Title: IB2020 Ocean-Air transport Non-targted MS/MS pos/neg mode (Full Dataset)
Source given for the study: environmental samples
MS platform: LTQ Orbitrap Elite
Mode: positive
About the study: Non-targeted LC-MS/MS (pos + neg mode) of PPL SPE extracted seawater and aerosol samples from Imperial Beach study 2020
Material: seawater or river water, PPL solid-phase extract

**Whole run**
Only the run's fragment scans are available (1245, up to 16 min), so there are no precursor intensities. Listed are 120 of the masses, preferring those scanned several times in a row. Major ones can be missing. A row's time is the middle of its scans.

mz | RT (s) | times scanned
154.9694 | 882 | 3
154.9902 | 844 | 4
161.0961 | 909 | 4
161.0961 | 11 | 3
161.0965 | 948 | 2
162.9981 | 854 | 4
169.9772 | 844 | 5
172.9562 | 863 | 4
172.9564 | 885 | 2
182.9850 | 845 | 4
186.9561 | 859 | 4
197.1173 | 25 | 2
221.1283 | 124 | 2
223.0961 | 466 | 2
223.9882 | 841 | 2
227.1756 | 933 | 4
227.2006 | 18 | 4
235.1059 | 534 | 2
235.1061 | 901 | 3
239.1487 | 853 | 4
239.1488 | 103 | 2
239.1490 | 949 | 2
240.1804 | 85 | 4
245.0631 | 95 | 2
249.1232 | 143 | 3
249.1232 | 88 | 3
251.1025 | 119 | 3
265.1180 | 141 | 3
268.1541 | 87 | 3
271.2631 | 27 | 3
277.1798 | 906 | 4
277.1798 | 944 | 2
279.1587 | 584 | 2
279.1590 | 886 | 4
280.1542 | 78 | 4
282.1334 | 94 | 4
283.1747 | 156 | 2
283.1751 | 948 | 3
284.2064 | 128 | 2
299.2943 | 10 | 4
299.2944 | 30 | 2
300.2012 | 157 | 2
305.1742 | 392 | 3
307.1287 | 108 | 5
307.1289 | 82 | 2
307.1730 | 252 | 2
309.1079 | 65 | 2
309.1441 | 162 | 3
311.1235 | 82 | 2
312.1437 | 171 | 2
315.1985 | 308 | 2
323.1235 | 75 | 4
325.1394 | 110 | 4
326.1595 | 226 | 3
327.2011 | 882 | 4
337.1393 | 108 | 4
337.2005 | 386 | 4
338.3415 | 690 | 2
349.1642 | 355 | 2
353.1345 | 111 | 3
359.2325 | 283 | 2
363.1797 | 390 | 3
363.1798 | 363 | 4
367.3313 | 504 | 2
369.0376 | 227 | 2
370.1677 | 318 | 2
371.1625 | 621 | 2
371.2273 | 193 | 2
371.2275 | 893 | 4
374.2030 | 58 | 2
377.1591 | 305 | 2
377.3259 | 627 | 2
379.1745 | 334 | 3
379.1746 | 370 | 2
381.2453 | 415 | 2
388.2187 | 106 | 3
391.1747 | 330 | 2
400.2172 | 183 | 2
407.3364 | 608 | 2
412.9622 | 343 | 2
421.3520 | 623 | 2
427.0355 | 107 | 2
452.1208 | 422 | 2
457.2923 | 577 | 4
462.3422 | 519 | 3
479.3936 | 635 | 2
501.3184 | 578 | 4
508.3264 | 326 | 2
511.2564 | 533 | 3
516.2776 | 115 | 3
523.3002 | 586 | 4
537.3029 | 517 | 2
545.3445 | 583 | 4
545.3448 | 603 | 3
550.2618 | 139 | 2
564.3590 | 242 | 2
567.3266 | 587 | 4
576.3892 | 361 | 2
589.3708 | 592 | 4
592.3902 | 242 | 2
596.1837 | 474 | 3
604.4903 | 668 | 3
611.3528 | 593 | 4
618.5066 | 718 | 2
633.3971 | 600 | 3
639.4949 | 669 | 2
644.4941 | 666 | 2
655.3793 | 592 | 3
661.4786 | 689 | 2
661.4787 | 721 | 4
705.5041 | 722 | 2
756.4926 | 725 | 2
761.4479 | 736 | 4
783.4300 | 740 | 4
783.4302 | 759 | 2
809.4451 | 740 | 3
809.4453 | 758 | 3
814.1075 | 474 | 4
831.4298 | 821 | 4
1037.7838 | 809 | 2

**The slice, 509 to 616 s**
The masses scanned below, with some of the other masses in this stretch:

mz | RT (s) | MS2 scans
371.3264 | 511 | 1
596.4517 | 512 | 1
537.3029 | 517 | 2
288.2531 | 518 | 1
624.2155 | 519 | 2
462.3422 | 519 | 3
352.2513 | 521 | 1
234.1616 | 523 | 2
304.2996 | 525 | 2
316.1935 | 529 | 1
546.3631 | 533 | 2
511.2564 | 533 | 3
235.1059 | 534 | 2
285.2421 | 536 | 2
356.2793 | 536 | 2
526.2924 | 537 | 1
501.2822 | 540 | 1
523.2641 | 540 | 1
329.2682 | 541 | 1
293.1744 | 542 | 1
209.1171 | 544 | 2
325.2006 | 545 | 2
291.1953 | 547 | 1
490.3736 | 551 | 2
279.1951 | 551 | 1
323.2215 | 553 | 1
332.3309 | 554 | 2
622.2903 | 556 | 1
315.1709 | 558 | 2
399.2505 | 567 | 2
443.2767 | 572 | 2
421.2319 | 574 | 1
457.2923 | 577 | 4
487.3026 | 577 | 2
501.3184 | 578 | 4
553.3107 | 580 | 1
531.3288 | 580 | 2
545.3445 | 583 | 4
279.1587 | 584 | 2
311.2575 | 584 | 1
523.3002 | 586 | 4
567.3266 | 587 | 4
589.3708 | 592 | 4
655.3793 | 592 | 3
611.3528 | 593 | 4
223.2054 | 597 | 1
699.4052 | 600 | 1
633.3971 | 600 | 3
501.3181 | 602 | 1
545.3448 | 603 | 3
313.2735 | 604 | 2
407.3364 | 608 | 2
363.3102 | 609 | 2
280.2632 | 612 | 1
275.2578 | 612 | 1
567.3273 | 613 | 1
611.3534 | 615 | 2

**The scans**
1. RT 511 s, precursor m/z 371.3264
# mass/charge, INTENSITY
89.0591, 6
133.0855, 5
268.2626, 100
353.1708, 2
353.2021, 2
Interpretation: Ion formula C21H43N2O3+; adduct and structure open. (p = 0.99).
Annotated peaks: m/z 268.2626 C17H34NO+

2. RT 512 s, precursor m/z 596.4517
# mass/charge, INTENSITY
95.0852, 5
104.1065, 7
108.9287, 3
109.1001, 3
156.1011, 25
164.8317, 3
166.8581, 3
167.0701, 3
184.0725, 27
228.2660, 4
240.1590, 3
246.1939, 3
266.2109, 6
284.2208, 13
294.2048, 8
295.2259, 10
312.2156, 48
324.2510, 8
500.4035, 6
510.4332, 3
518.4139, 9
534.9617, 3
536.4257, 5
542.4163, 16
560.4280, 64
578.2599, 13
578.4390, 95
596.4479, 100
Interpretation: Ion formula C34H62NO7+; adduct and structure open. (p = 0.91).
Annotated peaks: m/z 95.0852 C7H11+; m/z 104.1065 C5H14NO+; m/z 156.1011 C8H14NO2+; m/z 266.2109 C16H28NO2+; m/z 284.2208 C16H30NO3+; m/z 294.2048 C17H28NO3+; m/z 295.2259 C18H31O3+; m/z 312.2156 C17H30NO4+; m/z 324.2510 C19H34NO3+; m/z 542.4163 C34H56NO4+; m/z 560.4280 C34H58NO5+; m/z 578.4390 C34H60NO6+; m/z 596.4479 C34H62NO7+ precursor

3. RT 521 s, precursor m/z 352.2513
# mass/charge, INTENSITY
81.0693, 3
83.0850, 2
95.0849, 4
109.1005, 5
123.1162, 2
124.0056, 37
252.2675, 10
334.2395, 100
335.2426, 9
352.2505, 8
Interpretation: C17H38NO4S+; most likely C17H37NO4S as [M+H]+. No structure assigned. (p = 0.99). Class: Organic sulfonic acids and derivatives.
Annotated peaks: m/z 95.0849 C7H11+; m/z 109.1005 C8H13+; m/z 124.0056 C2H6NO3S+; m/z 252.2675 C17H34N+; m/z 334.2395 C17H36NO3S+; m/z 352.2505 C17H38NO4S+ precursor

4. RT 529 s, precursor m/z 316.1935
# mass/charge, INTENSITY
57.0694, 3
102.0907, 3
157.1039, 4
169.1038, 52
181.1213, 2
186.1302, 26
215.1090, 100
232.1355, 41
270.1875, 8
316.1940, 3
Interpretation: C16H30NO3S+; most likely C16H29NO3S as [M+H]+. No structure assigned. (p = 0.94).
Annotated peaks: m/z 157.1039 C9H17S+; m/z 169.1038 C10H17S+; m/z 186.1302 C10H20NS+; m/z 215.1090 C11H19O2S+; m/z 232.1355 C11H22NO2S+; m/z 270.1875 C15H28NOS+; m/z 316.1940 C16H30NO3S+ precursor

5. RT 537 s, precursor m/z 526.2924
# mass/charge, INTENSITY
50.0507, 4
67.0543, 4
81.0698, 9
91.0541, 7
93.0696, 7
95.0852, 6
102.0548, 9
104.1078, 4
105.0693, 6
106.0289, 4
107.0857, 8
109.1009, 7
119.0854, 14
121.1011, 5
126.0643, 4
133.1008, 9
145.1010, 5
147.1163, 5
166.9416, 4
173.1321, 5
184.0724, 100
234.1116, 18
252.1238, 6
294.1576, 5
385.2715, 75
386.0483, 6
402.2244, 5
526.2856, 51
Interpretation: Losses from the precursor: C2H8NO4P to 385.2715. Tentative formulas, best first: C27H45NO7P+ 0.69. The first would be C27H44NO7P as [M+H]+. Assuming C27H45NO7P+: fragments: 385.2715 C25H37O3+, 234.1116 C13H16NO3+, 184.0724 C5H15NO4P+, 173.1321 C13H17+, 147.1163 C11H15+, 145.1010 C11H13+, 133.1008 C10H13+, 121.1011 C9H13+, 119.0854 C9H11+, 109.1009 C8H13+, 107.0857 C8H11+, 106.0289 C6H4NO+, 105.0693 C8H9+, 102.0548 C4H8NO2+, 95.0852 C7H11+, 93.0696 C7H9+, 91.0541 C7H7+, 81.0698 C6H9+, 67.0543 C5H7+. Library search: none.

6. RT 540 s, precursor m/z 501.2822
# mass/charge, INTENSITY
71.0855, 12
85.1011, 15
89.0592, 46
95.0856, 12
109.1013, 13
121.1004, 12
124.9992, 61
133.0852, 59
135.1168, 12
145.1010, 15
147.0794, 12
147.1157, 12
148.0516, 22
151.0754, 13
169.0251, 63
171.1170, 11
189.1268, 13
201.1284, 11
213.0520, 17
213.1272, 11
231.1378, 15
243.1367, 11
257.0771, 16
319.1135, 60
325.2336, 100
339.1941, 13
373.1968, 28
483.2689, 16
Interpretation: Ion formula probably C27H42NaO7+. A better scan would help confirm this. (p = 0.79).
Annotated peaks: m/z 71.0855 C5H11+; m/z 85.1011 C6H13+; m/z 95.0856 C7H11+; m/z 109.1013 C8H13+; m/z 121.1004 C9H13+; m/z 135.1168 C10H15+; m/z 145.1010 C11H13+; m/z 147.0794 C10H11O+; m/z 147.1157 C11H15+; m/z 148.0516 C9H8O2+•; m/z 151.0754 C9H11O2+; m/z 169.0251 C9H6NaO2+; m/z 171.1170 C13H15+; m/z 189.1268 C13H17O+; m/z 213.0520 C11H10NaO3+; m/z 213.1272 C15H17O+; m/z 231.1378 C15H19O2+; m/z 243.1367 C16H19O2+; m/z 257.0771 C13H14NaO4+; m/z 319.1135 C15H20NaO6+; m/z 325.2336 C17H34NaO4+; m/z 373.1968 C20H30NaO5+; m/z 483.2689 C27H40NaO6+

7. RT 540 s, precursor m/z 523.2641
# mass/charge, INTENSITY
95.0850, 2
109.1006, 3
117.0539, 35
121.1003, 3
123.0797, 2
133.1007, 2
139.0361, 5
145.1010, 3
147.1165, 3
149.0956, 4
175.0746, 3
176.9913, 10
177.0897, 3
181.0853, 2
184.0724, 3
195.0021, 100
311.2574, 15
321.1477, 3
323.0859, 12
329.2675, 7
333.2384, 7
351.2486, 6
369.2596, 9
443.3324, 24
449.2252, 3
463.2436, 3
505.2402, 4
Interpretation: C22H45NaO10P+; most likely C22H45O10P as [M+Na]+. No structure assigned. (p = 0.94). Class: Glycerophospholipids.
Annotated peaks: m/z 117.0539 C5H9O3+; m/z 139.0361 C5H8NaO3+; m/z 176.9913 C3H7NaO5P+; m/z 195.0021 C3H9NaO6P+; m/z 311.2574 C19H35O3+; m/z 323.0859 C10H21NaO8P+; m/z 329.2675 C19H37O4+; m/z 351.2486 C19H36NaO4+; m/z 369.2596 C19H38NaO5+

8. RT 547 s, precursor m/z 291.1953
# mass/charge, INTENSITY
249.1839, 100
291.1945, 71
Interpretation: Ion formula C18H27O3+; adduct and structure open. (p = 0.98).
Annotated peaks: m/z 249.1839 C16H25O2+; m/z 291.1945 C18H27O3+ precursor

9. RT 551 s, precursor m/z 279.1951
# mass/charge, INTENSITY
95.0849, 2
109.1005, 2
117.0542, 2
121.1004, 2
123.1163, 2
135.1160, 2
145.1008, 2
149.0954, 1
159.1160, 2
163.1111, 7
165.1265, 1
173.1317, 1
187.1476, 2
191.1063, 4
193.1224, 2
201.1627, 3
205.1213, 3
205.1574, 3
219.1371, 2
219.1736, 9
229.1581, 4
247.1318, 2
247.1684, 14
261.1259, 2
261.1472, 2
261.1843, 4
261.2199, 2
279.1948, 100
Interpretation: Level 3: related to the [M+H]+ ion of Methyl jasmonate, CCC=CCC1C(=O)CCC1CC(=O)OC, with +C4H6 (+54.0470 Da). 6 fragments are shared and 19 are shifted. That gives C17H26O3 ([M+H]+). The link is tentative.
Annotated peaks: m/z 95.0849 C7H11+; m/z 109.1005 C8H13+; m/z 121.1004 C9H13+; m/z 123.1163 C9H15+; m/z 135.1160 C10H15+; m/z 145.1008 C11H13+; m/z 149.0954 C10H13O+; m/z 159.1160 C12H15+; m/z 163.1111 C11H15O+; m/z 165.1265 C11H17O+; m/z 173.1317 C13H17+; m/z 187.1476 C14H19+; m/z 191.1063 C12H15O2+; m/z 201.1627 C15H21+; m/z 205.1213 C13H17O2+; m/z 205.1574 C14H21O+; m/z 219.1371 C14H19O2+; m/z 219.1736 C15H23O+; m/z 229.1581 C16H21O+; m/z 247.1684 C16H23O2+; m/z 261.1843 C17H25O2+; m/z 279.1948 C17H27O3+ precursor

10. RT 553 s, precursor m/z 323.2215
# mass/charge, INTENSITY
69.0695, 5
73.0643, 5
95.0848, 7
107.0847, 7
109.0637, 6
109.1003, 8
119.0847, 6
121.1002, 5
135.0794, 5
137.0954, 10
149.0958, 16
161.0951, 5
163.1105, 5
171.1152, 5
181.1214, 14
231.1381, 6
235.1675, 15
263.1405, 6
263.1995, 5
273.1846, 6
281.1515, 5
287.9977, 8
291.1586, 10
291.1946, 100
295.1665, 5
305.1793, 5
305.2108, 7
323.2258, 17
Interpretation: C19H31O4+; most likely C19H30O4 as [M+H]+. No structure assigned. (p = 0.84).
Annotated peaks: m/z 69.0695 C5H9+; m/z 73.0643 C4H9O+; m/z 95.0848 C7H11+; m/z 107.0847 C8H11+; m/z 109.0637 C7H9O+; m/z 109.1003 C8H13+; m/z 119.0847 C9H11+; m/z 121.1002 C9H13+; m/z 135.0794 C9H11O+; m/z 137.0954 C9H13O+; m/z 149.0958 C10H13O+; m/z 161.0951 C11H13O+; m/z 163.1105 C11H15O+; m/z 171.1152 C13H15+; m/z 181.1214 C11H17O2+; m/z 235.1675 C15H23O2+; m/z 263.1995 C17H27O2+; m/z 273.1846 C18H25O2+; m/z 291.1946 C18H27O3+

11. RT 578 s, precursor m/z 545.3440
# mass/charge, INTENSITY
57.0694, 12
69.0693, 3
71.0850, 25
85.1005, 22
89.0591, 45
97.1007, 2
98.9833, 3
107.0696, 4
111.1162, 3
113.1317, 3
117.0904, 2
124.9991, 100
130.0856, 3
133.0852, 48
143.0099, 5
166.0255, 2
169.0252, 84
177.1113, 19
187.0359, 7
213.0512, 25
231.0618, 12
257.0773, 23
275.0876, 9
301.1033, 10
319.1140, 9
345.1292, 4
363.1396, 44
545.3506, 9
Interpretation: [M+H]+ of C25H53O10P; a weak lead is CCCCCCCCCCCCCOCCOCCOCCOCCOCCOCCOP(=O)(O)O or something close to it. (p = 0.51). Class: Organic phosphoric acids and derivatives.
Annotated peaks: m/z 57.0694 C4H9+; m/z 71.0850 C5H11+; m/z 85.1005 C6H13+; m/z 89.0591 C4H9O2+; m/z 124.9991 C2H6O4P+; m/z 133.0852 C6H13O3+; m/z 143.0099 C2H8O5P+; m/z 169.0252 C4H10O5P+; m/z 177.1113 C8H17O4+; m/z 187.0359 C4H12O6P+; m/z 213.0512 C6H14O6P+; m/z 231.0618 C6H16O7P+; m/z 257.0773 C8H18O7P+; m/z 275.0876 C8H20O8P+; m/z 301.1033 C10H22O8P+; m/z 319.1140 C10H24O9P+; m/z 363.1396 C12H28O10P+
Candidates for C25H53O10P [M+H]+, with the chance of each: CCCCCCCCCCCCCOCCOCCOCCOCCOCCOCCOP(=O)(O)O (0.18); CC(C)CCCCCCCCCCOCCOCCOCCOCCOCCOCCOP(=O)(O)O (0.08); something else (0.74)

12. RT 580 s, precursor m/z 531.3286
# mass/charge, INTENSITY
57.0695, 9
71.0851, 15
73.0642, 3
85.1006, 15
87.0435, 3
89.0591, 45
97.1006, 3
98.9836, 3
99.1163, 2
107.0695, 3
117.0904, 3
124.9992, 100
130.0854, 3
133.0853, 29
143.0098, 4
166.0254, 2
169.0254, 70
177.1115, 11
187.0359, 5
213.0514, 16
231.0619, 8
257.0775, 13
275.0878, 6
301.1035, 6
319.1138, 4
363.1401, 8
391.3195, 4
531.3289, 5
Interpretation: C24H52O10P+; most likely C24H51O10P as [M+H]+. No structure assigned. (p = 0.97). Class: Organic phosphoric acids and derivatives.
Annotated peaks: m/z 57.0695 C4H9+; m/z 71.0851 C5H11+; m/z 85.1006 C6H13+; m/z 89.0591 C4H9O2+; m/z 124.9992 C2H6O4P+; m/z 133.0853 C6H13O3+; m/z 169.0254 C4H10O5P+; m/z 177.1115 C8H17O4+; m/z 187.0359 C4H12O6P+; m/z 213.0514 C6H14O6P+; m/z 231.0619 C6H16O7P+; m/z 257.0775 C8H18O7P+; m/z 275.0878 C8H20O8P+; m/z 301.1035 C10H22O8P+; m/z 319.1138 C10H24O9P+; m/z 363.1401 C12H28O10P+; m/z 531.3289 C24H52O10P+ precursor
Candidates for C24H51O10P [M+H]+, with the chance of each: CCCCCCCCCCCCOCCOCCOCCOCCOCCOCCOP(=O)(O)O (in silico) (0.21); something else (0.79)

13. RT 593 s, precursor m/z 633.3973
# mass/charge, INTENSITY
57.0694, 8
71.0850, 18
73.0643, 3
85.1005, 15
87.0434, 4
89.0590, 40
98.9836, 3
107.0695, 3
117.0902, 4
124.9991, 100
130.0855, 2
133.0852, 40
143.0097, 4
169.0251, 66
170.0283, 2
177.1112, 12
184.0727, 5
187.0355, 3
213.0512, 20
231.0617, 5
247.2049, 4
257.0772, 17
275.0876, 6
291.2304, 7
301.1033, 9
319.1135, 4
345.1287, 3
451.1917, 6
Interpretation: Low-mass fragments fit 133.0852 C6H13O3+, 89.0590 C4H9O2+, 85.1005 C6H13+, 71.0850 C5H11+, 57.0694 C4H9+. Possible markers: 133.0852 (polyethylene glycol unit), 89.0590 (polyethylene glycol unit). Tentative formulas, best first: C34H58NaO9+ 0.09. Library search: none.

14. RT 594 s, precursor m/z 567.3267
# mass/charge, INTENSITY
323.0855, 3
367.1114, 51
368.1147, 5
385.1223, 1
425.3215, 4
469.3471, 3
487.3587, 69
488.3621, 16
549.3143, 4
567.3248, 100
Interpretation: This mass peaks at the same time as that of scan 11, and the two masses fit one molecule, C25H53O10P, as [M+H]+ there and [M+Na]+ here. So this ion is probably C25H53NaO10P+.
Annotated peaks: m/z 367.1114 C12H25NaO9P+; m/z 425.3215 C23H46NaO5+; m/z 487.3587 C25H52NaO7+; m/z 549.3143 C25H51NaO9P+; m/z 567.3248 C25H53NaO10P+ precursor
Candidates for C25H53O10P [M+Na]+, with the chance of each: CCCCCCCCCCCCCOCCOCCOCCOCCOCCOCCOP(=O)(O)O (0.33); CC(C)CCCCCCCCCCOCCOCCOCCOCCOCCOCCOP(=O)(O)O (0.05); something else (0.62)

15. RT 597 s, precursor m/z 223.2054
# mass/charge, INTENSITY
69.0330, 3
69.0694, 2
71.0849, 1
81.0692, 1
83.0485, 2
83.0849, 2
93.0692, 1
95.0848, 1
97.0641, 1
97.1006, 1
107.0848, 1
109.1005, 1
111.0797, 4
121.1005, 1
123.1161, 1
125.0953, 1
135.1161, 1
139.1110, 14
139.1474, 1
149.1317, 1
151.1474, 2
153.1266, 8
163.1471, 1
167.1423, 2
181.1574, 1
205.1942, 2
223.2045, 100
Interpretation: C15H27O+; most likely C15H26O as [M+H]+. No structure assigned. (p = 0.99).
Annotated peaks: m/z 69.0330 C4H5O+; m/z 69.0694 C5H9+; m/z 71.0849 C5H11+; m/z 81.0692 C6H9+; m/z 83.0485 C5H7O+; m/z 83.0849 C6H11+; m/z 93.0692 C7H9+; m/z 95.0848 C7H11+; m/z 97.0641 C6H9O+; m/z 107.0848 C8H11+; m/z 109.1005 C8H13+; m/z 111.0797 C7H11O+; m/z 121.1005 C9H13+; m/z 123.1161 C9H15+; m/z 125.0953 C8H13O+; m/z 135.1161 C10H15+; m/z 139.1110 C9H15O+; m/z 139.1474 C10H19+; m/z 149.1317 C11H17+; m/z 151.1474 C11H19+; m/z 153.1266 C10H17O+; m/z 163.1471 C12H19+; m/z 167.1423 C11H19O+; m/z 181.1574 C12H21O+; m/z 205.1942 C15H25+; m/z 223.2045 C15H27O+ precursor

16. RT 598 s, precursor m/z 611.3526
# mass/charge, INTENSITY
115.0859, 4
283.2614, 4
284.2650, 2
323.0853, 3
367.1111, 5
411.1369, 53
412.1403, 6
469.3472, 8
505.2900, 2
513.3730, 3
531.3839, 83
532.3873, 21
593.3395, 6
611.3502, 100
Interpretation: Ion formula probably C27H57NaO11P+. (p = 0.60).
Annotated peaks: m/z 283.2614 C18H35O2+; m/z 367.1111 C12H25NaO9P+; m/z 411.1369 C14H29NaO10P+; m/z 469.3472 C25H50NaO6+; m/z 513.3730 C27H54NaO7+; m/z 531.3839 C27H56NaO8+; m/z 593.3395 C27H55NaO10P+; m/z 611.3502 C27H57NaO11P+ precursor
Candidates for C27H57O11P [M+Na]+, with the chance of each: CCCCCCCCCCCCCOCCOCCOCCOCCOCCOCCOCCOP(=O)(O)O (in silico) (0.14); something else (0.86)

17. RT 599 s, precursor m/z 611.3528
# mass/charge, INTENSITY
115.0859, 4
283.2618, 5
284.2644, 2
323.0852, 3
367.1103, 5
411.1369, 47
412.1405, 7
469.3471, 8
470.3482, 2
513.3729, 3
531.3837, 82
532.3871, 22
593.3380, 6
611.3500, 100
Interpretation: Ion formula probably C27H57NaO11P+. (p = 0.60).
Annotated peaks: m/z 283.2618 C18H35O2+; m/z 367.1103 C12H25NaO9P+; m/z 411.1369 C14H29NaO10P+; m/z 469.3471 C25H50NaO6+; m/z 531.3837 C27H56NaO8+; m/z 593.3380 C27H55NaO10P+; m/z 611.3500 C27H57NaO11P+ precursor
Candidates for C27H57O11P [M+Na]+, with the chance of each: CCCCCCCCCCCCCOCCOCCOCCOCCOCCOCCOCCOP(=O)(O)O (in silico) (0.14); something else (0.86)

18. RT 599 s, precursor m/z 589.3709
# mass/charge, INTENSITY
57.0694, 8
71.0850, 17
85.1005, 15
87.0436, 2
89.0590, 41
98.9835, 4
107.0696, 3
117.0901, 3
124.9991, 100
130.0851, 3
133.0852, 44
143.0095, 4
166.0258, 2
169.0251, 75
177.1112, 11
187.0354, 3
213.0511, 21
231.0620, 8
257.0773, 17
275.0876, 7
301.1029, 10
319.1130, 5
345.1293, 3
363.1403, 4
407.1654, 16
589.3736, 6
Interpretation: C27H58O11P+; most likely C27H57O11P as [M+H]+. No structure assigned. (p = 0.80). Class: Organic phosphoric acids and derivatives.
Annotated peaks: m/z 57.0694 C4H9+; m/z 71.0850 C5H11+; m/z 85.1005 C6H13+; m/z 89.0590 C4H9O2+; m/z 124.9991 C2H6O4P+; m/z 133.0852 C6H13O3+; m/z 143.0095 C2H8O5P+; m/z 169.0251 C4H10O5P+; m/z 177.1112 C8H17O4+; m/z 213.0511 C6H14O6P+; m/z 231.0620 C6H16O7P+; m/z 257.0773 C8H18O7P+; m/z 275.0876 C8H20O8P+; m/z 301.1029 C10H22O8P+; m/z 319.1130 C10H24O9P+; m/z 407.1654 C14H32O11P+; m/z 589.3736 C27H58O11P+ precursor
Candidates for C27H57O11P [M+H]+, with the chance of each: CCCCCCCCCCCCCOCCOCCOCCOCCOCCOCCOCCOP(=O)(O)O (in silico) (0.06); CC(C)CCCCCCCCCCOCCOCCOCCOCCOCCOCCOCCOP(=O)(O)O (in silico) (0.04); something else (0.90)

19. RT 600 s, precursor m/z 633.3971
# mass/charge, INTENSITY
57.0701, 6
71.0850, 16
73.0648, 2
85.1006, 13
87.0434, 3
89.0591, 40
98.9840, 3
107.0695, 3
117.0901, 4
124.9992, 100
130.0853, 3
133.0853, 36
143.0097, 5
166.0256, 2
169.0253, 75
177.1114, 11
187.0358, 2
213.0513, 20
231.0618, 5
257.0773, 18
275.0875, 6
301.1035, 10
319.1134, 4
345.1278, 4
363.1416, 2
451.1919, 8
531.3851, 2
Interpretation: Low-mass fragments fit 133.0853 C6H13O3+, 89.0591 C4H9O2+, 85.1006 C6H13+, 71.0850 C5H11+, 57.0701 C4H9+. Possible markers: 133.0853 (polyethylene glycol unit), 89.0591 (polyethylene glycol unit). Tentative formulas, best first: C34H58NaO9+ 0.17. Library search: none.

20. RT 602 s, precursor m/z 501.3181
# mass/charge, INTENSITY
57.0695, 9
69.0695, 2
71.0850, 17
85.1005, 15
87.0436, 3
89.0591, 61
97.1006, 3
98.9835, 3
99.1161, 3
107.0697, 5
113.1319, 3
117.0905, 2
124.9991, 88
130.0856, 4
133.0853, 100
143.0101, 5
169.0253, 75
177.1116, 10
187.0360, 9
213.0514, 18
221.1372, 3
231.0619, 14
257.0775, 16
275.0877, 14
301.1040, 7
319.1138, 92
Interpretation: [M+H]+ of C23H49O9P; a weak lead is CCCCCCCCCCCCCOCCOCCOCCOCCOCCOP(=O)(O)O or something close to it. (p = 0.51). Class: Organic phosphoric acids and derivatives.
Annotated peaks: m/z 57.0695 C4H9+; m/z 71.0850 C5H11+; m/z 85.1005 C6H13+; m/z 89.0591 C4H9O2+; m/z 107.0697 C4H11O3+; m/z 124.9991 C2H6O4P+; m/z 133.0853 C6H13O3+; m/z 143.0101 C2H8O5P+; m/z 169.0253 C4H10O5P+; m/z 177.1116 C8H17O4+; m/z 187.0360 C4H12O6P+; m/z 213.0514 C6H14O6P+; m/z 231.0619 C6H16O7P+; m/z 257.0775 C8H18O7P+; m/z 275.0877 C8H20O8P+; m/z 301.1040 C10H22O8P+; m/z 319.1138 C10H24O9P+
Candidates for C23H49O9P [M+H]+, with the chance of each: CCCCCCCCCCCCCOCCOCCOCCOCCOCCOP(=O)(O)O (0.21); something else (0.79)

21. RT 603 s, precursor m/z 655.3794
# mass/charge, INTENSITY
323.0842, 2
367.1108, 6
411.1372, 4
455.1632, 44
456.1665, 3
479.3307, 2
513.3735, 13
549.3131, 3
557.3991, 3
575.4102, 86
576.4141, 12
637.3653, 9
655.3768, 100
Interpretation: Losses from the precursor: H2O to 637.3653, HPO3 to 575.4102. Formula: undetermined. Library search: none.

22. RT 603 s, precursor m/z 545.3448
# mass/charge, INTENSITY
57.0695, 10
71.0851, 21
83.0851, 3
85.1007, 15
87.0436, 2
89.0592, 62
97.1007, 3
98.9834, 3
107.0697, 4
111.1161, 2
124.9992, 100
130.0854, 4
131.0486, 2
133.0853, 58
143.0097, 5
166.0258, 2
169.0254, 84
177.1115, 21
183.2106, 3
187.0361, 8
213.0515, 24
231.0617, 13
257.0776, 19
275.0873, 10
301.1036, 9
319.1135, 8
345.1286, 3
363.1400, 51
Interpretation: [M+H]+ of C25H53O10P; a weak lead is CCCCCCCCCCCCCOCCOCCOCCOCCOCCOCCOP(=O)(O)O or something close to it. (p = 0.51). Class: Organic phosphoric acids and derivatives.
Annotated peaks: m/z 57.0695 C4H9+; m/z 71.0851 C5H11+; m/z 85.1007 C6H13+; m/z 89.0592 C4H9O2+; m/z 124.9992 C2H6O4P+; m/z 133.0853 C6H13O3+; m/z 143.0097 C2H8O5P+; m/z 169.0254 C4H10O5P+; m/z 177.1115 C8H17O4+; m/z 187.0361 C4H12O6P+; m/z 213.0515 C6H14O6P+; m/z 231.0617 C6H16O7P+; m/z 257.0776 C8H18O7P+; m/z 275.0873 C8H20O8P+; m/z 301.1036 C10H22O8P+; m/z 319.1135 C10H24O9P+; m/z 363.1400 C12H28O10P+
Candidates for C25H53O10P [M+H]+, with the chance of each: CCCCCCCCCCCCCOCCOCCOCCOCCOCCOCCOP(=O)(O)O (0.18); CC(C)CCCCCCCCCCOCCOCCOCCOCCOCCOCCOP(=O)(O)O (0.08); something else (0.74)

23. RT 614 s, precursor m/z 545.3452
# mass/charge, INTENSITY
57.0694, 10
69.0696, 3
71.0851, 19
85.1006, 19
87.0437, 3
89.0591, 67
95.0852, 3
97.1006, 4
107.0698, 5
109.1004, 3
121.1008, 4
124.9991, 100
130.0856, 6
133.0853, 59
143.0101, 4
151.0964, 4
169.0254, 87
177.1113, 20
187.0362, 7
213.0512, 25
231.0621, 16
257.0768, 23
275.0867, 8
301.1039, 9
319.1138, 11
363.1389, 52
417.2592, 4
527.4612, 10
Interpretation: [M+H]+ of C25H53O10P; a weak lead is CCCCCCCCCCCCCOCCOCCOCCOCCOCCOCCOP(=O)(O)O or something close to it. (p = 0.51). Class: Organic phosphoric acids and derivatives.
Annotated peaks: m/z 57.0694 C4H9+; m/z 71.0851 C5H11+; m/z 85.1006 C6H13+; m/z 89.0591 C4H9O2+; m/z 107.0698 C4H11O3+; m/z 124.9991 C2H6O4P+; m/z 133.0853 C6H13O3+; m/z 143.0101 C2H8O5P+; m/z 151.0964 C6H15O4+; m/z 169.0254 C4H10O5P+; m/z 177.1113 C8H17O4+; m/z 187.0362 C4H12O6P+; m/z 213.0512 C6H14O6P+; m/z 231.0621 C6H16O7P+; m/z 257.0768 C8H18O7P+; m/z 301.1039 C10H22O8P+; m/z 319.1138 C10H24O9P+; m/z 363.1389 C12H28O10P+
Candidates for C25H53O10P [M+H]+, with the chance of each: CCCCCCCCCCCCCOCCOCCOCCOCCOCCOCCOP(=O)(O)O (0.18); CC(C)CCCCCCCCCCOCCOCCOCCOCCOCCOCCOP(=O)(O)O (0.08); something else (0.74)

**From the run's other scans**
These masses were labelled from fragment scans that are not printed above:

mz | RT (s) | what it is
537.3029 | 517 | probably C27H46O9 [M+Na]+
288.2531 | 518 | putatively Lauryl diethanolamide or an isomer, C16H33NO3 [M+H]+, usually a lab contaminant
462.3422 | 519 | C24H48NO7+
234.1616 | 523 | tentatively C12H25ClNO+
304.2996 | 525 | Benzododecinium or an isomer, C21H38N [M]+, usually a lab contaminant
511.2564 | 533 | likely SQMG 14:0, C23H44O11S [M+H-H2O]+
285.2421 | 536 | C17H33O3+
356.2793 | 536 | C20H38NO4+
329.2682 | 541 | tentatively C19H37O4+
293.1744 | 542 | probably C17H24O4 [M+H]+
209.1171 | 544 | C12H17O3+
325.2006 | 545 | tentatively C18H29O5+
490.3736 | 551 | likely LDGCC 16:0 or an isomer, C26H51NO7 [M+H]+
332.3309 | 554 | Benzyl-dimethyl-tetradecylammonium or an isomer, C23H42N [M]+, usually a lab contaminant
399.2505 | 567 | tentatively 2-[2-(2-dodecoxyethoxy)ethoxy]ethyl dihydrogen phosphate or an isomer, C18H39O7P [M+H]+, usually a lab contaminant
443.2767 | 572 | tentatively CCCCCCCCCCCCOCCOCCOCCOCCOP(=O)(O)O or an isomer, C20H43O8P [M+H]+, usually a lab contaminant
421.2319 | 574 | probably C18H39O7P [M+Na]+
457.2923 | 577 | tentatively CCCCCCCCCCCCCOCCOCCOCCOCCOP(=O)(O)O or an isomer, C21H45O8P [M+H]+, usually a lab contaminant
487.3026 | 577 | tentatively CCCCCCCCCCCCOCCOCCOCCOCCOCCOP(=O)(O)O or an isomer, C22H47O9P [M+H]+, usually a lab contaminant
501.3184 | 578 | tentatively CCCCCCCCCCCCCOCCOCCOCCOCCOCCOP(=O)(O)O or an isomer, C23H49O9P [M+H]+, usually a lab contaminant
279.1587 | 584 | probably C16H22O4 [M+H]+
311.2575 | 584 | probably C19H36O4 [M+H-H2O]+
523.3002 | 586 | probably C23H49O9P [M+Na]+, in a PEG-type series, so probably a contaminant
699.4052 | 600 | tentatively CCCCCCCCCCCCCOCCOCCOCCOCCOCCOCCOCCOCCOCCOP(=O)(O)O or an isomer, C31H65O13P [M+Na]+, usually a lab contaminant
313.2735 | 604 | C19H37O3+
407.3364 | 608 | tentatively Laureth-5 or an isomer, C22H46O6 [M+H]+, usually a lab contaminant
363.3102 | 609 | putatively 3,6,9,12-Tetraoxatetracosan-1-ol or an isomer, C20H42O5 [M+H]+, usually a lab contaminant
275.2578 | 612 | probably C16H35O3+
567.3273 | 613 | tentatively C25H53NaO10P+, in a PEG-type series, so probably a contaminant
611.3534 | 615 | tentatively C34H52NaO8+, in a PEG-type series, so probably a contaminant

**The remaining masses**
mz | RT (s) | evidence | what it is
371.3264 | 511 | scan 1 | C21H43N2O3+
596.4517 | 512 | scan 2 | C34H62NO7+
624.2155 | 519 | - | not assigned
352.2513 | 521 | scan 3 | probably C17H37NO4S [M+H]+
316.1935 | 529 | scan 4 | probably C16H29NO3S [M+H]+
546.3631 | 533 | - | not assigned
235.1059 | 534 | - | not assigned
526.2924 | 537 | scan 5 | not assigned
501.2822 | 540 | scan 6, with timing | tentatively C27H42NaO7+, though it may just be [M+H]+ of the molecule that gives 523.2641 (C22H45O10P)
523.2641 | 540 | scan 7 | probably C22H45O10P [M+Na]+
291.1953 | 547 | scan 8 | C18H27O3+
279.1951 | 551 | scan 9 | probably C17H26O3 [M+H]+
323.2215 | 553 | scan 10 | probably C19H30O4 [M+H]+
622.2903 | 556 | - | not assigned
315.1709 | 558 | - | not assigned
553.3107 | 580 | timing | probably [M+Na]+ of the molecule that gives 531.3288 (C24H51O10P)
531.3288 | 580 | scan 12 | probably C24H51O10P [M+H]+
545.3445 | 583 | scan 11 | tentatively CCCCCCCCCCCCCOCCOCCOCCOCCOCCOCCOP(=O)(O)O or an isomer, C25H53O10P [M+H]+, usually a lab contaminant
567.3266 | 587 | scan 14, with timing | probably [M+Na]+ of the molecule that gives 545.3445 (tentatively CCCCCCCCCCCCCOCCOCCOCCOCCOCCOCCOP(=O)(O)O or an isomer), usually a lab contaminant
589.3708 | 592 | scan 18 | probably C27H57O11P [M+H]+, in a PEG-type series, so probably a contaminant
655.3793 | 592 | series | probably a PEG-type polymer or detergent, one of a series 44.026 Da apart in neutral mass
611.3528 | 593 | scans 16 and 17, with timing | probably [M+Na]+ of the molecule that gives 589.3708 (C27H57O11P), in a PEG-type series, so probably a contaminant
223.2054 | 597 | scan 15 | probably C15H26O [M+H]+
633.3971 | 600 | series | probably a PEG-type polymer or detergent, one of a series 44.026 Da apart in neutral mass
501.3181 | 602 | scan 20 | tentatively CCCCCCCCCCCCCOCCOCCOCCOCCOCCOP(=O)(O)O or an isomer, C23H49O9P [M+H]+, usually a lab contaminant
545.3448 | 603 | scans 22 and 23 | tentatively CCCCCCCCCCCCCOCCOCCOCCOCCOCCOCCOP(=O)(O)O or an isomer, C25H53O10P [M+H]+, usually a lab contaminant
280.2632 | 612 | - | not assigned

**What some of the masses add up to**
- At 580 s, 2 masses probably come from one molecule, C24H51O10P: 531.3288 [M+H]+ and 553.3107 [M+Na]+.
- At 583 s, 2 masses probably come from one molecule, tentatively CCCCCCCCCCCCCOCCOCCOCCOCCOCCOCCOP(=O)(O)O or an isomer (C25H53O10P), usually a lab contaminant: 545.3445 [M+H]+ and 567.3266 [M+Na]+.
- At 592 s, 2 masses probably come from one molecule, C27H57O11P, in a PEG-type series, so probably a contaminant: 589.3708 [M+H]+ and 611.3528 [M+Na]+.